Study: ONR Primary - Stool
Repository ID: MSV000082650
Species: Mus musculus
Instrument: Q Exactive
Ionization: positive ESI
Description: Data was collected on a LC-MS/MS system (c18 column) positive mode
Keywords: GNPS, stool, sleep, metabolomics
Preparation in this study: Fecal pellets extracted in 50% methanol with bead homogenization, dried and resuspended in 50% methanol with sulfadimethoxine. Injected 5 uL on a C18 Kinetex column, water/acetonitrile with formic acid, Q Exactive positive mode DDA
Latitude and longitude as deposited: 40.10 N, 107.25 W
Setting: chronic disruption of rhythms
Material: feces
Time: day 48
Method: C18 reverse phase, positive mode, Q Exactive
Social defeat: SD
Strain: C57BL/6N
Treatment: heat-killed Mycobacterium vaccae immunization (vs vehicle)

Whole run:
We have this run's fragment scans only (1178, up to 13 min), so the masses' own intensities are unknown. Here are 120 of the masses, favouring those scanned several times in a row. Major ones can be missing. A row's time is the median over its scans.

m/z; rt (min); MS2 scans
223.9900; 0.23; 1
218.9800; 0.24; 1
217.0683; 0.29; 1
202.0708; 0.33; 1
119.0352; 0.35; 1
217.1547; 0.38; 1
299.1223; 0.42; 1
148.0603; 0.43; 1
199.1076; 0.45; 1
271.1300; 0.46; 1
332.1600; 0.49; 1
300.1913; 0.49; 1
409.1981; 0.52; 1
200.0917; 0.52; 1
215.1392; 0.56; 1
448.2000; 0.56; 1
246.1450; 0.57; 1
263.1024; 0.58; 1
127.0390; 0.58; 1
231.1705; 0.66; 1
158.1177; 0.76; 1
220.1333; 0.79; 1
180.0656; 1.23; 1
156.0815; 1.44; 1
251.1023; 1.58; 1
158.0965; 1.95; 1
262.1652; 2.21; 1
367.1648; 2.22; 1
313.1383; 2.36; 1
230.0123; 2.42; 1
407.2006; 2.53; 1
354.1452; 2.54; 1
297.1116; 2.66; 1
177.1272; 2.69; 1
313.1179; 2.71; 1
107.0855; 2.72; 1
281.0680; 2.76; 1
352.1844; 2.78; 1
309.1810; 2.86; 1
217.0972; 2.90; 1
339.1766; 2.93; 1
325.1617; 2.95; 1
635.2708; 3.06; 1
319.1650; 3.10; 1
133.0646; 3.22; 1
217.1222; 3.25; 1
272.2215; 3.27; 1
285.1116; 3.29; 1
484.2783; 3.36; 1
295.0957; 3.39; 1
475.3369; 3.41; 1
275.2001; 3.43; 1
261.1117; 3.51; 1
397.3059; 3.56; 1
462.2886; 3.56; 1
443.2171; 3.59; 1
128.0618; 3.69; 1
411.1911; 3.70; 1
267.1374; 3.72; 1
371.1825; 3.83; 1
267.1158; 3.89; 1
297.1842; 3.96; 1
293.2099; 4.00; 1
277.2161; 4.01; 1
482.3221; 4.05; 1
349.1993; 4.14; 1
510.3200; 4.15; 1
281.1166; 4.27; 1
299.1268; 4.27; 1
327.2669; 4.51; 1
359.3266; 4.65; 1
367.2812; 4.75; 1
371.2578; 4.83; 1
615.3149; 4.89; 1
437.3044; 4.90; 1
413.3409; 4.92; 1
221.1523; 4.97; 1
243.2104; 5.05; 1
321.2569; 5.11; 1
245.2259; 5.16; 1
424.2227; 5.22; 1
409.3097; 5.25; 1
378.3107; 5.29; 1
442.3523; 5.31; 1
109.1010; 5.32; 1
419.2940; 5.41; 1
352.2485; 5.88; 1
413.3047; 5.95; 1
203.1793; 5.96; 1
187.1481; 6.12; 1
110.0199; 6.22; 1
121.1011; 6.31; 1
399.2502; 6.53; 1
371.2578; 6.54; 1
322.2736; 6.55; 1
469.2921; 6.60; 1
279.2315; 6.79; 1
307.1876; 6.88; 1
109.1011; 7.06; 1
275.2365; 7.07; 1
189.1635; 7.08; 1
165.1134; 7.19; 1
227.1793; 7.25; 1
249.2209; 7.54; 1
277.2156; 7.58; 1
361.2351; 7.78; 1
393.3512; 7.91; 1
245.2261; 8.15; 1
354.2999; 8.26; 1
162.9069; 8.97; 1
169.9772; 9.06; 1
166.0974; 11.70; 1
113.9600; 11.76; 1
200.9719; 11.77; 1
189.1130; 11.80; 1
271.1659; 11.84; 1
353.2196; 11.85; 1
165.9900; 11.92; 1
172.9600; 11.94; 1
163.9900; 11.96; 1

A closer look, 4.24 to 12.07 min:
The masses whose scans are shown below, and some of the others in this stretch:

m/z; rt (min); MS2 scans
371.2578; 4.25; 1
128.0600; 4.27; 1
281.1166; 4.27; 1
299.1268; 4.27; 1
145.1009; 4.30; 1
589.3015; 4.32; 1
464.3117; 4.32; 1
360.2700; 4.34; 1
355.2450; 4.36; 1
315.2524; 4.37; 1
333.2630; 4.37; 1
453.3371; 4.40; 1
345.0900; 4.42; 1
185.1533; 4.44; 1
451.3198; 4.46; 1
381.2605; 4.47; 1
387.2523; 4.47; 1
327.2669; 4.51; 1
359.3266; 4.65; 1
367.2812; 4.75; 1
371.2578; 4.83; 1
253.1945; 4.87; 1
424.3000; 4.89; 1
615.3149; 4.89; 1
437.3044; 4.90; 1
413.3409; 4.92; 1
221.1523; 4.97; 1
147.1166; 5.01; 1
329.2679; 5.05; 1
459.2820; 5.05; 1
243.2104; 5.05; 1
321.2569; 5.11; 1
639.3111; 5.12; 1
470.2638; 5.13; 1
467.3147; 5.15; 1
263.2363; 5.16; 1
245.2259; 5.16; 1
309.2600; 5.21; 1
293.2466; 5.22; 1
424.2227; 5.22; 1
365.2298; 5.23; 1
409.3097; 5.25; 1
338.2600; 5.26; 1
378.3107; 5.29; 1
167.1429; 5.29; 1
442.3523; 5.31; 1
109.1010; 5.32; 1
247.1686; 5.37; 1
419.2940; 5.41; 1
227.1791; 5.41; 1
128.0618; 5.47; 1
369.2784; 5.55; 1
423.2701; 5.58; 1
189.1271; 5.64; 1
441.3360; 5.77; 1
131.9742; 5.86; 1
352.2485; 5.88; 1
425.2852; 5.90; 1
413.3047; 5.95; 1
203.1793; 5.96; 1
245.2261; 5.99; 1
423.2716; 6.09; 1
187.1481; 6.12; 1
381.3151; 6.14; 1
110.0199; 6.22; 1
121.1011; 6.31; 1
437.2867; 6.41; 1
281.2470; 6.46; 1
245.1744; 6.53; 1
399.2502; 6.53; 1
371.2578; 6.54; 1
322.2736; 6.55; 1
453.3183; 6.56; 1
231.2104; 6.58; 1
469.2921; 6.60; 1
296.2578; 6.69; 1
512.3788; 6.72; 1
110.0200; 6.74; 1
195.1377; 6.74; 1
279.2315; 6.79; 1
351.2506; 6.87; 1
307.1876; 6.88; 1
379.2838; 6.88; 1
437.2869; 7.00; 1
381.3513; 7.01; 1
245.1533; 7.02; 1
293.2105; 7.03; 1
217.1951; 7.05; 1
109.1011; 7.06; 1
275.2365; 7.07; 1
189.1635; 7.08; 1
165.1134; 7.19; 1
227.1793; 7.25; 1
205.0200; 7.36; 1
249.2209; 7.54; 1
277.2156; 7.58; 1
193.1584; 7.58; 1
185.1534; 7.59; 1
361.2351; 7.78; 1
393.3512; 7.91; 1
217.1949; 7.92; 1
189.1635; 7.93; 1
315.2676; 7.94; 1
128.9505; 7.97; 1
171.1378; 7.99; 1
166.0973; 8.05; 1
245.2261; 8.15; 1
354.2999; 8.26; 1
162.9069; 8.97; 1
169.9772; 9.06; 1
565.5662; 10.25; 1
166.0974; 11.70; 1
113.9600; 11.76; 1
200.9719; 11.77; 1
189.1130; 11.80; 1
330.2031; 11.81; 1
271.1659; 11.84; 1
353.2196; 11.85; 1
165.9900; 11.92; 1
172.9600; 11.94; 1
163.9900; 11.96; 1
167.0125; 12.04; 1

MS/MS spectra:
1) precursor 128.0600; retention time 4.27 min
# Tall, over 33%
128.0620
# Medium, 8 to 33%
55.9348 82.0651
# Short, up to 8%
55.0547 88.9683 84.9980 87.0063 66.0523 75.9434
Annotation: Low-mass fragments fit 82.0651 C5H8N+, 55.0547 C4H7+.

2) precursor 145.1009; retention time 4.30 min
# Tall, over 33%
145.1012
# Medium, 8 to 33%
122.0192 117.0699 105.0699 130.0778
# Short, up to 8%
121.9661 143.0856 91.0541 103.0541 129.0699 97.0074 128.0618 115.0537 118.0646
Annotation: Ion formula C11H13+; adduct and structure open.

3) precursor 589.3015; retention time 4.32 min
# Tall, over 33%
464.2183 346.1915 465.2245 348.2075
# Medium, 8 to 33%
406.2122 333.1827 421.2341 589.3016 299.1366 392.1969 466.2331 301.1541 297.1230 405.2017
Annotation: Likely formula C33H40N4O6 ([M+H]+, ion C33H41N4O6+). Likely class: Tetrapyrroles and derivatives.
Peak assignments:
  m/z 297.1230 C17H17N2O3+
  m/z 299.1366 C14H21NO6+•
  m/z 301.1541 C17H21N2O3+
  m/z 333.1827 C21H23N3O+•
  m/z 346.1915 C22H24N3O+
  m/z 348.2075 C22H26N3O+
  m/z 392.1969 C23H26N3O3+
  m/z 405.2017 C21H29N2O6+
  m/z 406.2122 C24H28N3O3+
  m/z 421.2341 C22H33N2O6+
  m/z 464.2183 C26H30N3O5+
  m/z 466.2331 C26H32N3O5+
  m/z 589.3016 C33H41N4O6+ (precursor)
Chance of each structure for C33H40N4O6 [M+H]+:
  CC=C1C(=CC2=NC(=Cc3[nH]c(CC4NC(=O)C(CC)=C4C)c(C)c3CCC(=O)O)C(CCC(=O)O)=C2C)NC(=O)C1C (in silico) (0.10)
  none of these (0.90)

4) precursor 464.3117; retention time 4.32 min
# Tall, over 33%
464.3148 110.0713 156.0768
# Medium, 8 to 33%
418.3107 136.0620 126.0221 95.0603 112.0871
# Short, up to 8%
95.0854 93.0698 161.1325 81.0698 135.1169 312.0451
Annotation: Low-mass fragments fit 161.1325 C12H17+, 156.0768 C6H10N3O2+, 135.1169 C10H15+, 110.0713 C5H8N3+, 95.0854 C7H11+, 95.0603 C5H7N2+, 93.0698 C7H9+, 81.0698 C6H9+. Commonly read as 110.0713 (histidine immonium), though other structures fit.

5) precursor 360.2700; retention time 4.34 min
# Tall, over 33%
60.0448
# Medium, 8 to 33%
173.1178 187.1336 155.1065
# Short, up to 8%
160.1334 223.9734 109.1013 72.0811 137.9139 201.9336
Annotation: Low-mass fragments fit 160.1334 C8H18NO2+, 109.1013 C8H13+, 72.0811 C4H10N+, 60.0448 C2H6NO+.

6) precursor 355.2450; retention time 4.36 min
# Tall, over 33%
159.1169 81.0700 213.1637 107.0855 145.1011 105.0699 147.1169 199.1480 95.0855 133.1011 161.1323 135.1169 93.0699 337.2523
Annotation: Low-mass fragments fit 161.1323 C12H17+, 159.1169 C12H15+, 147.1169 C11H15+, 145.1011 C11H13+, 135.1169 C10H15+, 133.1011 C10H13+, 107.0855 C8H11+, 105.0699 C8H9+, 95.0855 C7H11+, 93.0699 C7H9+, 81.0700 C6H9+.

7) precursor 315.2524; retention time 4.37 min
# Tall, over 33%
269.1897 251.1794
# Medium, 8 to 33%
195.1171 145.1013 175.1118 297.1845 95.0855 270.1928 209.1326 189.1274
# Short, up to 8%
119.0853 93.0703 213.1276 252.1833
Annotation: Ion formula C18H35O4+; adduct and structure open. Another ion of the same compound would help confirm this. Much of the strong signal is not assigned to this ion.

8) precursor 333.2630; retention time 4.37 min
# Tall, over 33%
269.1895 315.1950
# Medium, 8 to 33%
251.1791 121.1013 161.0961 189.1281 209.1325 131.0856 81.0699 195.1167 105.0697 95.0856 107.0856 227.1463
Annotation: Low-mass fragments fit 131.0856 C10H11+, 121.1013 C9H13+, 107.0856 C8H11+, 105.0697 C8H9+, 95.0856 C7H11+, 81.0699 C6H9+.

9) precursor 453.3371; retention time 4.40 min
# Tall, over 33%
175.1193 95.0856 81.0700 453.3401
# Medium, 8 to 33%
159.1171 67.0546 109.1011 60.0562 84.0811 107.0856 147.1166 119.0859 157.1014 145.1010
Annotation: Low-mass fragments fit 159.1171 C12H15+, 157.1014 C12H13+, 147.1166 C11H15+, 145.1010 C11H13+, 119.0859 C9H11+, 109.1011 C8H13+, 107.0856 C8H11+, 95.0856 C7H11+, 84.0811 C5H10N+, 81.0700 C6H9+, 67.0546 C5H7+.

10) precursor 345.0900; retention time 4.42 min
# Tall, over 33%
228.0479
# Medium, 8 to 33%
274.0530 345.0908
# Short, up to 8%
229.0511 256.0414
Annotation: Tentative formulas, best first: C17H17N2O4S+, score 0.84. If right, neutral C17H16N2O4S, [M+H]+. If C17H17N2O4S+: peaks explained: 274.0530 C14H12NO3S+, 228.0479 C13H10NOS+.

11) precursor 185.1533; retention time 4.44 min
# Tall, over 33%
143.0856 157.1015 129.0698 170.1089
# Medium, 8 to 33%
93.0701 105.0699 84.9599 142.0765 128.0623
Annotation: Ion formula C11H21O2+; adduct and structure open. This scan alone may not settle the call.

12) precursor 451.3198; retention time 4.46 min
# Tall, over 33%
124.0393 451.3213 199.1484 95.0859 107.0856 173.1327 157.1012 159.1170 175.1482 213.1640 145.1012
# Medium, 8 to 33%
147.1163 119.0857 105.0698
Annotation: Ion formula C30H43O3+; adduct and structure open.
Peak assignments:
  m/z 95.0859 C7H11+
  m/z 105.0698 C8H9+
  m/z 107.0856 C8H11+
  m/z 119.0857 C9H11+
  m/z 145.1012 C11H13+
  m/z 147.1163 C11H15+
  m/z 157.1012 C12H13+
  m/z 159.1170 C12H15+
  m/z 173.1327 C13H17+
  m/z 175.1482 C13H19+
  m/z 199.1484 C15H19+
  m/z 213.1640 C16H21+
  m/z 451.3213 C30H43O3+ (precursor)

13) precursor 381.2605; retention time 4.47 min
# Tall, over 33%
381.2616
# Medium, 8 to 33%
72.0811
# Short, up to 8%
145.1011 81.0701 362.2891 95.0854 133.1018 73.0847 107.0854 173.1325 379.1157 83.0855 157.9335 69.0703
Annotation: Ion formula probably C20H38NaO5+. This scan alone may not settle the call.

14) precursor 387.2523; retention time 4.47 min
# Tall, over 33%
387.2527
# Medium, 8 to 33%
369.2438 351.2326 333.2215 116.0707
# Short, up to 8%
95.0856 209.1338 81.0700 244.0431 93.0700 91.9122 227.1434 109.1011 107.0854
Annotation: Tentatively Bufalin, CC12CCC(O)CC1CCC1C2CCC2(C)C(c3ccc(=O)oc3)CCC12O or a related isomer (C24H34O4, [M+H]+). Likely class: Steroids and steroid derivatives.
Peak assignments:
  m/z 81.0700 C6H9+
  m/z 93.0700 C7H9+
  m/z 95.0856 C7H11+
  m/z 107.0854 C8H11+
  m/z 109.1011 C8H13+
  m/z 227.1434 C16H19O+
  m/z 333.2215 C24H29O+
  m/z 351.2326 C24H31O2+
  m/z 369.2438 C24H33O3+
  m/z 387.2527 C24H35O4+ (precursor)
Chance of each structure:
  Bufalin, CC12CCC(O)CC1CCC1C2CCC2(C)C(c3ccc(=O)oc3)CCC12O as [M+H]+ (0.47)
  3alpha,12alpha-Dihydroxy-6-oxo-5beta-chol-7-en-24-oic Acid, CC(CCC(=O)O)C1CCC2C3=CC(=O)C4CC(O)CCC4(C)C3CC(O)C21C as [M+H-H2O]+ (0.07)
  12alpha-hydroxy-3-oxochola-4,6-dien-24-oate, CC(CCC(=O)O)C1CCC2C3C=CC4=CC(=O)CCC4(C)C3CC(O)C12C as [M+H]+ (0.07)
  CC(CCC(=O)O)C1CCC2C3C(O)=CC4=CC(=O)CCC4(C)C3CCC12C as [M+H]+ (0.05)
  CC12CCC(O)CC1CCC1C2CCC2(C)C1CC(O)C2c1ccc(=O)oc1 as [M+H]+ (0.03)
  none of these (0.31)

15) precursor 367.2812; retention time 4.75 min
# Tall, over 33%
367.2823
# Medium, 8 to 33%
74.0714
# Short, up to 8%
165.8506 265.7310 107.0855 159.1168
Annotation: Low-mass fragments fit 159.1168 C12H15+, 107.0855 C8H11+, 74.0714 C2H8N3+.

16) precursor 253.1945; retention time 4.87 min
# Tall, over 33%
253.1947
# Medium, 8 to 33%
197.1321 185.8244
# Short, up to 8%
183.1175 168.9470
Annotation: Ion formula probably C19H25+.
Peak assignments:
  m/z 183.1175 C14H15+
  m/z 197.1321 C15H17+
  m/z 253.1947 C19H25+ (precursor)

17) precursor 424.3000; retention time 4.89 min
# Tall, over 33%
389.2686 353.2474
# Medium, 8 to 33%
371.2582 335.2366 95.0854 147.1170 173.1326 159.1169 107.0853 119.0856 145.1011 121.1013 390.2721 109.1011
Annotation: Low-mass fragments fit 173.1326 C13H17+, 159.1169 C12H15+, 147.1170 C11H15+, 145.1011 C11H13+, 121.1013 C9H13+, 119.0856 C9H11+, 109.1011 C8H13+, 107.0853 C8H11+, 95.0854 C7H11+.

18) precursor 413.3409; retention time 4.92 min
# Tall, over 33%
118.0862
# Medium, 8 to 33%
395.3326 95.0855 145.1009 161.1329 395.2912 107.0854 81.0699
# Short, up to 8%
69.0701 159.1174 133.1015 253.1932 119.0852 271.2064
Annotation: Likely formula C28H44O2 ([M+H]+, ion C28H45O2+). Much of the strong signal is not assigned to this ion.

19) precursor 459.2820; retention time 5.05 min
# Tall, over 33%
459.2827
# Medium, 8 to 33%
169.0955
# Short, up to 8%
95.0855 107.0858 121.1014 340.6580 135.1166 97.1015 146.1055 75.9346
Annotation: Ion formula probably C24H40N2NaO5+. Another ion of the same compound would help confirm this.
Peak assignments:
  m/z 95.0855 C7H11+
  m/z 97.1015 C7H13+
  m/z 107.0858 C8H11+
  m/z 121.1014 C9H13+
  m/z 135.1166 C10H15+
  m/z 169.0955 C6H14N2NaO2+
  m/z 459.2827 C24H40N2NaO5+ (precursor)

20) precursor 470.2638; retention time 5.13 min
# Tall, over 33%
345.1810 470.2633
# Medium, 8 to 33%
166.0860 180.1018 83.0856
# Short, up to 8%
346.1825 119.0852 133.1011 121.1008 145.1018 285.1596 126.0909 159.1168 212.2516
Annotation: Tentative formulas, best first: C26H36N3O5+, score 0.30. Low-mass fragments fit 133.1011 C10H13+, 121.1008 C9H13+, 119.0852 C9H11+, 83.0856 C6H11+.

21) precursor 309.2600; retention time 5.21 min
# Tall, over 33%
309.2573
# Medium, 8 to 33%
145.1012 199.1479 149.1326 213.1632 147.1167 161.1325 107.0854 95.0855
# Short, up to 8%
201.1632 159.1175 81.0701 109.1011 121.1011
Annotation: Ion formula probably C23H33+.
Peak assignments:
  m/z 81.0701 C6H9+
  m/z 95.0855 C7H11+
  m/z 107.0854 C8H11+
  m/z 109.1011 C8H13+
  m/z 121.1011 C9H13+
  m/z 145.1012 C11H13+
  m/z 147.1167 C11H15+
  m/z 149.1326 C11H17+
  m/z 159.1175 C12H15+
  m/z 161.1325 C12H17+
  m/z 199.1479 C15H19+
  m/z 201.1632 C15H21+
  m/z 213.1632 C16H21+
  m/z 309.2573 C23H33+ (precursor)

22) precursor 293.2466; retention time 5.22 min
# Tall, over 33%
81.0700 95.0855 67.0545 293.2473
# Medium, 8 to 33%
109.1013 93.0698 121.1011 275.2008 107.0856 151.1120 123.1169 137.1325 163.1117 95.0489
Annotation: A weak lead: FA 18:3 methyl ester, C19H32O2, [M+H]+.
Peak assignments:
  m/z 67.0545 C5H7+
  m/z 81.0700 C6H9+
  m/z 93.0698 C7H9+
  m/z 95.0489 C6H7O+
  m/z 95.0855 C7H11+
  m/z 107.0856 C8H11+
  m/z 109.1013 C8H13+
  m/z 121.1011 C9H13+
  m/z 123.1169 C9H15+
  m/z 137.1325 C10H17+
  m/z 151.1120 C10H15O+
  m/z 163.1117 C11H15O+
  m/z 293.2473 C19H33O2+ (precursor)

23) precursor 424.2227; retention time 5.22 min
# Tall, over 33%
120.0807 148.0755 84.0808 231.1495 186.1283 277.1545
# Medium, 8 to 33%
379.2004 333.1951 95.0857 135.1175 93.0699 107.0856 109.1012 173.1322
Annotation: Likely formula C24H29N3O4 ([M+H]+, ion C24H30N3O4+). Likely class: Carboxylic acids and derivatives.
Peak assignments:
  m/z 84.0808 C5H10N+
  m/z 93.0699 C7H9+
  m/z 95.0857 C7H11+
  m/z 107.0856 C8H11+
  m/z 109.1012 C8H13+
  m/z 120.0807 C8H10N+
  m/z 135.1175 C10H15+
  m/z 148.0755 C9H10NO+
  m/z 173.1322 C13H17+
  m/z 186.1283 C13H16N+
  m/z 231.1495 C14H19N2O+
  m/z 277.1545 C15H21N2O3+
  m/z 333.1951 C22H25N2O+
  m/z 379.2004 C23H27N2O3+

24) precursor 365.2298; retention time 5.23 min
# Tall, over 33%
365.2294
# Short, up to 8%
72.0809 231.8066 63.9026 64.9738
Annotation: Ion formula probably C19H34NaO5+. Another ion of the same compound would help confirm this.

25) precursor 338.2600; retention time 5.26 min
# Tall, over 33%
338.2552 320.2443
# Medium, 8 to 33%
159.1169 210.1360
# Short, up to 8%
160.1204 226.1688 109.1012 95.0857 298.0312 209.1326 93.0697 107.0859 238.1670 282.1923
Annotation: Low-mass fragments fit 159.1169 C12H15+, 109.1012 C8H13+, 107.0859 C8H11+, 95.0857 C7H11+, 93.0697 C7H9+.

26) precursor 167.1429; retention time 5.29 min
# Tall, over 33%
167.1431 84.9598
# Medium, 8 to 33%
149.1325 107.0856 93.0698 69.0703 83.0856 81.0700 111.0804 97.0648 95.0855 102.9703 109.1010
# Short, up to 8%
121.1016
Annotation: Ion formula C11H19O+; adduct and structure open.
Peak assignments:
  m/z 69.0703 C5H9+
  m/z 81.0700 C6H9+
  m/z 83.0856 C6H11+
  m/z 93.0698 C7H9+
  m/z 95.0855 C7H11+
  m/z 97.0648 C6H9O+
  m/z 107.0856 C8H11+
  m/z 109.1010 C8H13+
  m/z 111.0804 C7H11O+
  m/z 121.1016 C9H13+
  m/z 149.1325 C11H17+
  m/z 167.1431 C11H19O+ (precursor)

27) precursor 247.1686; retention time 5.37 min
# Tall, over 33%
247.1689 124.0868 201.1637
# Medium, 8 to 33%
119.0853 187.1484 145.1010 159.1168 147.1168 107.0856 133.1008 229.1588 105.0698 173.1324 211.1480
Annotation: Ion formula C16H23O2+; adduct and structure open.
Peak assignments:
  m/z 105.0698 C8H9+
  m/z 107.0856 C8H11+
  m/z 119.0853 C9H11+
  m/z 133.1008 C10H13+
  m/z 145.1010 C11H13+
  m/z 147.1168 C11H15+
  m/z 159.1168 C12H15+
  m/z 173.1324 C13H17+
  m/z 187.1484 C14H19+
  m/z 201.1637 C15H21+
  m/z 211.1480 C16H19+
  m/z 229.1588 C16H21O+
  m/z 247.1689 C16H23O2+ (precursor)

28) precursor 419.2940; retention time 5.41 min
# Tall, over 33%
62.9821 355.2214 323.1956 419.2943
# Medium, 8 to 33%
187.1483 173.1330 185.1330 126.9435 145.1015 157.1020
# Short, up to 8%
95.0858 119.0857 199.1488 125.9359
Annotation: Ion formula probably C29H39O2+. This scan alone may not settle the call. Much of the strong signal is not assigned to this ion.

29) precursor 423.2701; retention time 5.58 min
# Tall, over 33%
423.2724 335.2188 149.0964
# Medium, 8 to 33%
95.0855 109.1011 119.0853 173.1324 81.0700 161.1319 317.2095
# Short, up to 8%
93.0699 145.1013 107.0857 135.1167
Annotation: Tentative formulas, best first: C19H39N2O8+, score 0.30. Low-mass fragments fit 173.1324 C13H17+, 161.1319 C12H17+, 149.0964 C10H13O+, 145.1013 C11H13+, 135.1167 C10H15+, 119.0853 C9H11+, 109.1011 C8H13+, 107.0857 C8H11+, 95.0855 C7H11+, 93.0699 C7H9+, 81.0700 C6H9+.

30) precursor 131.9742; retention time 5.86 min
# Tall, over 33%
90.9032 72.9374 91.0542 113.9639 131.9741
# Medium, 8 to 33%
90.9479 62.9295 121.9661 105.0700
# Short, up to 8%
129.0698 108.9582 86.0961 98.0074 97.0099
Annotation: Likely inorganic or metal-containing ion.

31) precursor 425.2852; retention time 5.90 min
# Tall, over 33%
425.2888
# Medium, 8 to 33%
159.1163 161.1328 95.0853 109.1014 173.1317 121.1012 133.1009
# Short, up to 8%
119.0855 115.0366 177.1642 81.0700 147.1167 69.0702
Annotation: Tentative formulas, best first: C19H41N2O8+, score 0.30; C31H37O+, score 0.11. Low-mass fragments fit 173.1317 C13H17+, 161.1328 C12H17+, 159.1163 C12H15+, 147.1167 C11H15+, 133.1009 C10H13+, 121.1012 C9H13+, 119.0855 C9H11+, 109.1014 C8H13+, 95.0853 C7H11+, 81.0700 C6H9+, 69.0702 C5H9+.

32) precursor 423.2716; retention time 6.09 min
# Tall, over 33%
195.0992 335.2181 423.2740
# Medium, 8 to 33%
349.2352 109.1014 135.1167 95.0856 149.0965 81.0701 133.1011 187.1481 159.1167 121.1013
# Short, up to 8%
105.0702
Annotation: Tentative formulas, best first: C22H38F3O4+, score 0.23. Low-mass fragments fit 159.1167 C12H15+, 149.0965 C10H13O+, 135.1167 C10H15+, 133.1011 C10H13+, 121.1013 C9H13+, 109.1014 C8H13+, 105.0702 C8H9+, 95.0856 C7H11+, 81.0701 C6H9+.

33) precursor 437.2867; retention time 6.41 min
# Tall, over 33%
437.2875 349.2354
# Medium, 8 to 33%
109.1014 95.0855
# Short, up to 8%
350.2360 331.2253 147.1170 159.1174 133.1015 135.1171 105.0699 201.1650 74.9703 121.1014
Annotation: Tentative formulas, best first: C23H42NaO6+, score 0.19. Low-mass fragments fit 109.1014 C8H13+, 95.0855 C7H11+.

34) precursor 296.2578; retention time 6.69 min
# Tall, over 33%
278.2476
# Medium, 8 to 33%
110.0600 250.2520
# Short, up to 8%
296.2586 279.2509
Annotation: Likely formula C18H33NO2 ([M+H]+, ion C18H34NO2+).
Peak assignments:
  m/z 110.0600 C6H8NO+
  m/z 250.2520 C17H32N+
  m/z 278.2476 C18H32NO+
  m/z 296.2586 C18H34NO2+ (precursor)

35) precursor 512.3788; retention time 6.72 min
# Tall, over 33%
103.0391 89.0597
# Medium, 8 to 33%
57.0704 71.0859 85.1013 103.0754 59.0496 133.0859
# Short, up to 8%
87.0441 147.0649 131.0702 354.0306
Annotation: Likely formula C25H50O9 ([M+NH4]+, ion C25H54NO9+). Likely class: Carboxylic acids and derivatives.
Peak assignments:
  m/z 57.0704 C4H9+
  m/z 59.0496 C3H7O+
  m/z 71.0859 C5H11+
  m/z 85.1013 C6H13+
  m/z 87.0441 C4H7O2+
  m/z 89.0597 C4H9O2+
  m/z 103.0391 C4H7O3+
  m/z 103.0754 C5H11O2+
  m/z 131.0702 C6H11O3+
  m/z 133.0859 C6H13O3+
  m/z 147.0649 C6H11O4+
Chance of each structure for C25H50O9 [M+NH4]+:
  CCCCCCCCCCCOCCOCCOCCOCCOCCOCCOCC(=O)O (0.46)
  CCCCCCCCCCOCCOCCOCCOCCOCCOCCOCC(=O)OC (0.03)
  none of these (0.51)

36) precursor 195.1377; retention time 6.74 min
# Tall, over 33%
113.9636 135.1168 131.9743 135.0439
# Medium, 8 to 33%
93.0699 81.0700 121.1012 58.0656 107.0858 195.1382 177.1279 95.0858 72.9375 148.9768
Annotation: Likely formula C12H18O2 ([M+H]+, ion C12H19O2+).

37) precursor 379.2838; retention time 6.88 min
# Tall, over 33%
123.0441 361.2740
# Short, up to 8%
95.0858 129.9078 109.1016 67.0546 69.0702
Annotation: Ion formula C23H39O4+; adduct and structure open.
Peak assignments:
  m/z 95.0858 C7H11+
  m/z 123.0441 C7H7O2+
  m/z 361.2740 C23H37O3+

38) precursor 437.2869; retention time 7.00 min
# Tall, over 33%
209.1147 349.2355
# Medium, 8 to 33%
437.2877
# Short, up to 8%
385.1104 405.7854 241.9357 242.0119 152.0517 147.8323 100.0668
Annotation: Tentative formulas, best first: C23H42NaO6+, score 0.12.

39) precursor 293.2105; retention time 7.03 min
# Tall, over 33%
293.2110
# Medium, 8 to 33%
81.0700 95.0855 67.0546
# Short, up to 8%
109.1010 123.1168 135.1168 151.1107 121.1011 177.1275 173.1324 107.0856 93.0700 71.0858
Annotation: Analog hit: FA 17:2;O | [M+H-H2O]+ | delta +27.9949 | +CO. Ion formula C18H29O3+. The scaffold is a hypothesis.
Peak assignments:
  m/z 67.0546 C5H7+
  m/z 71.0858 C5H11+
  m/z 81.0700 C6H9+
  m/z 93.0700 C7H9+
  m/z 95.0855 C7H11+
  m/z 107.0856 C8H11+
  m/z 109.1010 C8H13+
  m/z 121.1011 C9H13+
  m/z 123.1168 C9H15+
  m/z 135.1168 C10H15+
  m/z 173.1324 C13H17+
  m/z 177.1275 C12H17O+
  m/z 293.2110 C18H29O3+ (precursor)

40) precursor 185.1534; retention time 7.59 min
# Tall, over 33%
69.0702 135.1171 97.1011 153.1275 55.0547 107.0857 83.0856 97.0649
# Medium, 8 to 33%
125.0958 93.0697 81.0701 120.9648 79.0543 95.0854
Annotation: Likely formula C11H20O2 ([M+H]+, ion C11H21O2+).
Peak assignments:
  m/z 55.0547 C4H7+
  m/z 69.0702 C5H9+
  m/z 79.0543 C6H7+
  m/z 81.0701 C6H9+
  m/z 83.0856 C6H11+
  m/z 93.0697 C7H9+
  m/z 95.0854 C7H11+
  m/z 97.0649 C6H9O+
  m/z 97.1011 C7H13+
  m/z 107.0857 C8H11+
  m/z 125.0958 C8H13O+
  m/z 135.1171 C10H15+
  m/z 153.1275 C10H17O+

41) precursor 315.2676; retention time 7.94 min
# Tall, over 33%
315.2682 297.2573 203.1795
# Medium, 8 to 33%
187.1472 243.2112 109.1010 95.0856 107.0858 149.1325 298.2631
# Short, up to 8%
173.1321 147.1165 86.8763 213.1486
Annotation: Ion formula C22H35O+; adduct and structure open.
Peak assignments:
  m/z 95.0856 C7H11+
  m/z 107.0858 C8H11+
  m/z 109.1010 C8H13+
  m/z 147.1165 C11H15+
  m/z 149.1325 C11H17+
  m/z 173.1321 C13H17+
  m/z 187.1472 C14H19+
  m/z 203.1795 C15H23+
  m/z 243.2112 C18H27+
  m/z 297.2573 C22H33+
  m/z 315.2682 C22H35O+ (precursor)

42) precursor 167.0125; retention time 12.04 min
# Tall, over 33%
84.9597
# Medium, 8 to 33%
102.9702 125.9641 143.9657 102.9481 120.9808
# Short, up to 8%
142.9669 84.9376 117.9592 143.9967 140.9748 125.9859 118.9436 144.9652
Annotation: Likely inorganic or metal-containing ion.

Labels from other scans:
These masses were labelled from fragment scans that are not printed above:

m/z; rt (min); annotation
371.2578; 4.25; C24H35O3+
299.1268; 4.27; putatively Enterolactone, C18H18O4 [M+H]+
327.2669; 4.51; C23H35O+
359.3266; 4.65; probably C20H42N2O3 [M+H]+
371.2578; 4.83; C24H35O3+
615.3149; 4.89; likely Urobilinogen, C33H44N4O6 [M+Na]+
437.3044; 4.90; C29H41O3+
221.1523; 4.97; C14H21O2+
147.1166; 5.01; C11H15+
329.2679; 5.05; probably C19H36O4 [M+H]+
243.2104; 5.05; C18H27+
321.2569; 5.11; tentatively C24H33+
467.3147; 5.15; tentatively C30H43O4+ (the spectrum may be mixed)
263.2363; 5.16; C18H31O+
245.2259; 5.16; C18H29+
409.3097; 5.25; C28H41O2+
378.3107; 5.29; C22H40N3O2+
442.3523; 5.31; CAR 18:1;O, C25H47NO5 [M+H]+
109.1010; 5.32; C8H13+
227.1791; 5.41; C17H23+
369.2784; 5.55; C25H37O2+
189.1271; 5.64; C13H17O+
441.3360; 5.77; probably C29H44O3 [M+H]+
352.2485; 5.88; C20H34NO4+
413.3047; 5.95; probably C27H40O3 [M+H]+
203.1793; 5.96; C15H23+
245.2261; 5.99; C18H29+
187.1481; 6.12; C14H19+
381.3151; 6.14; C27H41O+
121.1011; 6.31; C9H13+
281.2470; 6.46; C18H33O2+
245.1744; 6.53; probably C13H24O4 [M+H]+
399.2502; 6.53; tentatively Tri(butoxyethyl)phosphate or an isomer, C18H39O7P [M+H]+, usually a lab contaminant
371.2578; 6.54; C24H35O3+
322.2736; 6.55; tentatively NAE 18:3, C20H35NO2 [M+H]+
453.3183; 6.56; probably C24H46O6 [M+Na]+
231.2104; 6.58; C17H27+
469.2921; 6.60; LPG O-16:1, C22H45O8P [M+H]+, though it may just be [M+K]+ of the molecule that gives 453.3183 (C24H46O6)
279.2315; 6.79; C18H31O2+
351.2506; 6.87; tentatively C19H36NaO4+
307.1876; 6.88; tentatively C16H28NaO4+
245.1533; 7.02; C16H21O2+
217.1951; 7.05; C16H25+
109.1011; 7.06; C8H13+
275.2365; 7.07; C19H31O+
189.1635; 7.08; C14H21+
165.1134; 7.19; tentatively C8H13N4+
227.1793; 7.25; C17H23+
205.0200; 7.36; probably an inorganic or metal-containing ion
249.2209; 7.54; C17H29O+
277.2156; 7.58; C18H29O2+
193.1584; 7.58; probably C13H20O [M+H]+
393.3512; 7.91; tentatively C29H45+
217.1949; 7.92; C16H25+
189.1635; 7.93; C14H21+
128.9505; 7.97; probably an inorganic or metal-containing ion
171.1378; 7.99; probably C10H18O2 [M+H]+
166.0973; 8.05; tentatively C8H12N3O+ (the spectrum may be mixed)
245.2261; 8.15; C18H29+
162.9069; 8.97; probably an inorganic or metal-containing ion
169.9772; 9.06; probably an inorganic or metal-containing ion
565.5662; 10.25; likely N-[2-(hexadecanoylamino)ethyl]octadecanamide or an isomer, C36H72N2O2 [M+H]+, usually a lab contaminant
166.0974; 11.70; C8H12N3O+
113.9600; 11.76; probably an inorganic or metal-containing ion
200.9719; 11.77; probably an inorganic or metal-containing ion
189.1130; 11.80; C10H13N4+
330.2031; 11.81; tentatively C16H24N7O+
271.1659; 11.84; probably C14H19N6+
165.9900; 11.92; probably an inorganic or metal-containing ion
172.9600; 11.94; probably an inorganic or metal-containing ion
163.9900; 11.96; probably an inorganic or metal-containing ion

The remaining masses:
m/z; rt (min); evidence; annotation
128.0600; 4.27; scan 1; unknown
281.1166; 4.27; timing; probably [M+H-H2O]+ of the molecule that gives 299.1268 (putatively Enterolactone)
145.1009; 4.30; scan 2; probably C11H13+
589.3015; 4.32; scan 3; probably C33H40N4O6 [M+H]+
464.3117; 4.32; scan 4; unknown
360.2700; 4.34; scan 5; unknown
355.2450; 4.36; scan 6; unknown
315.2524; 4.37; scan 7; probably C18H35O4+ (the spectrum may be mixed)
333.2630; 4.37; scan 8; unknown
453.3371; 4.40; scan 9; unknown
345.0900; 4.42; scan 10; unknown
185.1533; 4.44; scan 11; probably C11H21O2+
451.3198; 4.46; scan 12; C30H43O3+
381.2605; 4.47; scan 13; tentatively C20H38NaO5+
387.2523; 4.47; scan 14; tentatively Bufalin or an isomer, C24H34O4 [M+H]+
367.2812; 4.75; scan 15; unknown
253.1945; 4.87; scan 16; tentatively C19H25+
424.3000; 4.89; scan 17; unknown
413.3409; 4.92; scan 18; probably C28H44O2 [M+H]+ (the spectrum may be mixed)
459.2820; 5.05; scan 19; tentatively C24H40N2NaO5+
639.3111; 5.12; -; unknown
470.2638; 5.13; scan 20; unknown
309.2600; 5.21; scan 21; tentatively C23H33+
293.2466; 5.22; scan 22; tentatively FA 18:3 methyl ester, C19H32O2 [M+H]+
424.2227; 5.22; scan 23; probably C24H29N3O4 [M+H]+
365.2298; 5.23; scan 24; tentatively C19H34NaO5+
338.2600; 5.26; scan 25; unknown
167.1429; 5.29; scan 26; C11H19O+
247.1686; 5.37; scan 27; C16H23O2+
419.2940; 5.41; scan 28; tentatively C29H39O2+ (the spectrum may be mixed)
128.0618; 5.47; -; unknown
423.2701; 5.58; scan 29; unknown
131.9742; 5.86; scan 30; probably an inorganic or metal-containing ion
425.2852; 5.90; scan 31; unknown
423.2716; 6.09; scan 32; unknown
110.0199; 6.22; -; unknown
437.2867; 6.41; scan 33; unknown
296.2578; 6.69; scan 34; probably C18H33NO2 [M+H]+
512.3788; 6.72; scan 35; probably C25H50O9 [M+NH4]+
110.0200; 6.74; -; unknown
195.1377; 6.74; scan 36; probably C12H18O2 [M+H]+
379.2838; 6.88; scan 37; C23H39O4+
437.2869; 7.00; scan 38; unknown
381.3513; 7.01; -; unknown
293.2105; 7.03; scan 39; C18H29O3+
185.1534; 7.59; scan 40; probably C11H20O2 [M+H]+
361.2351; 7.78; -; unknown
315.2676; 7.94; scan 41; C22H35O+
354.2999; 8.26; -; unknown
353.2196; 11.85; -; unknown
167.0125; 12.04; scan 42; probably an inorganic or metal-containing ion

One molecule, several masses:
- At 4.27 min, 2 masses probably come from one molecule, putatively Enterolactone (C18H18O4): 299.1268 [M+H]+ and 281.1166 [M+H-H2O]+.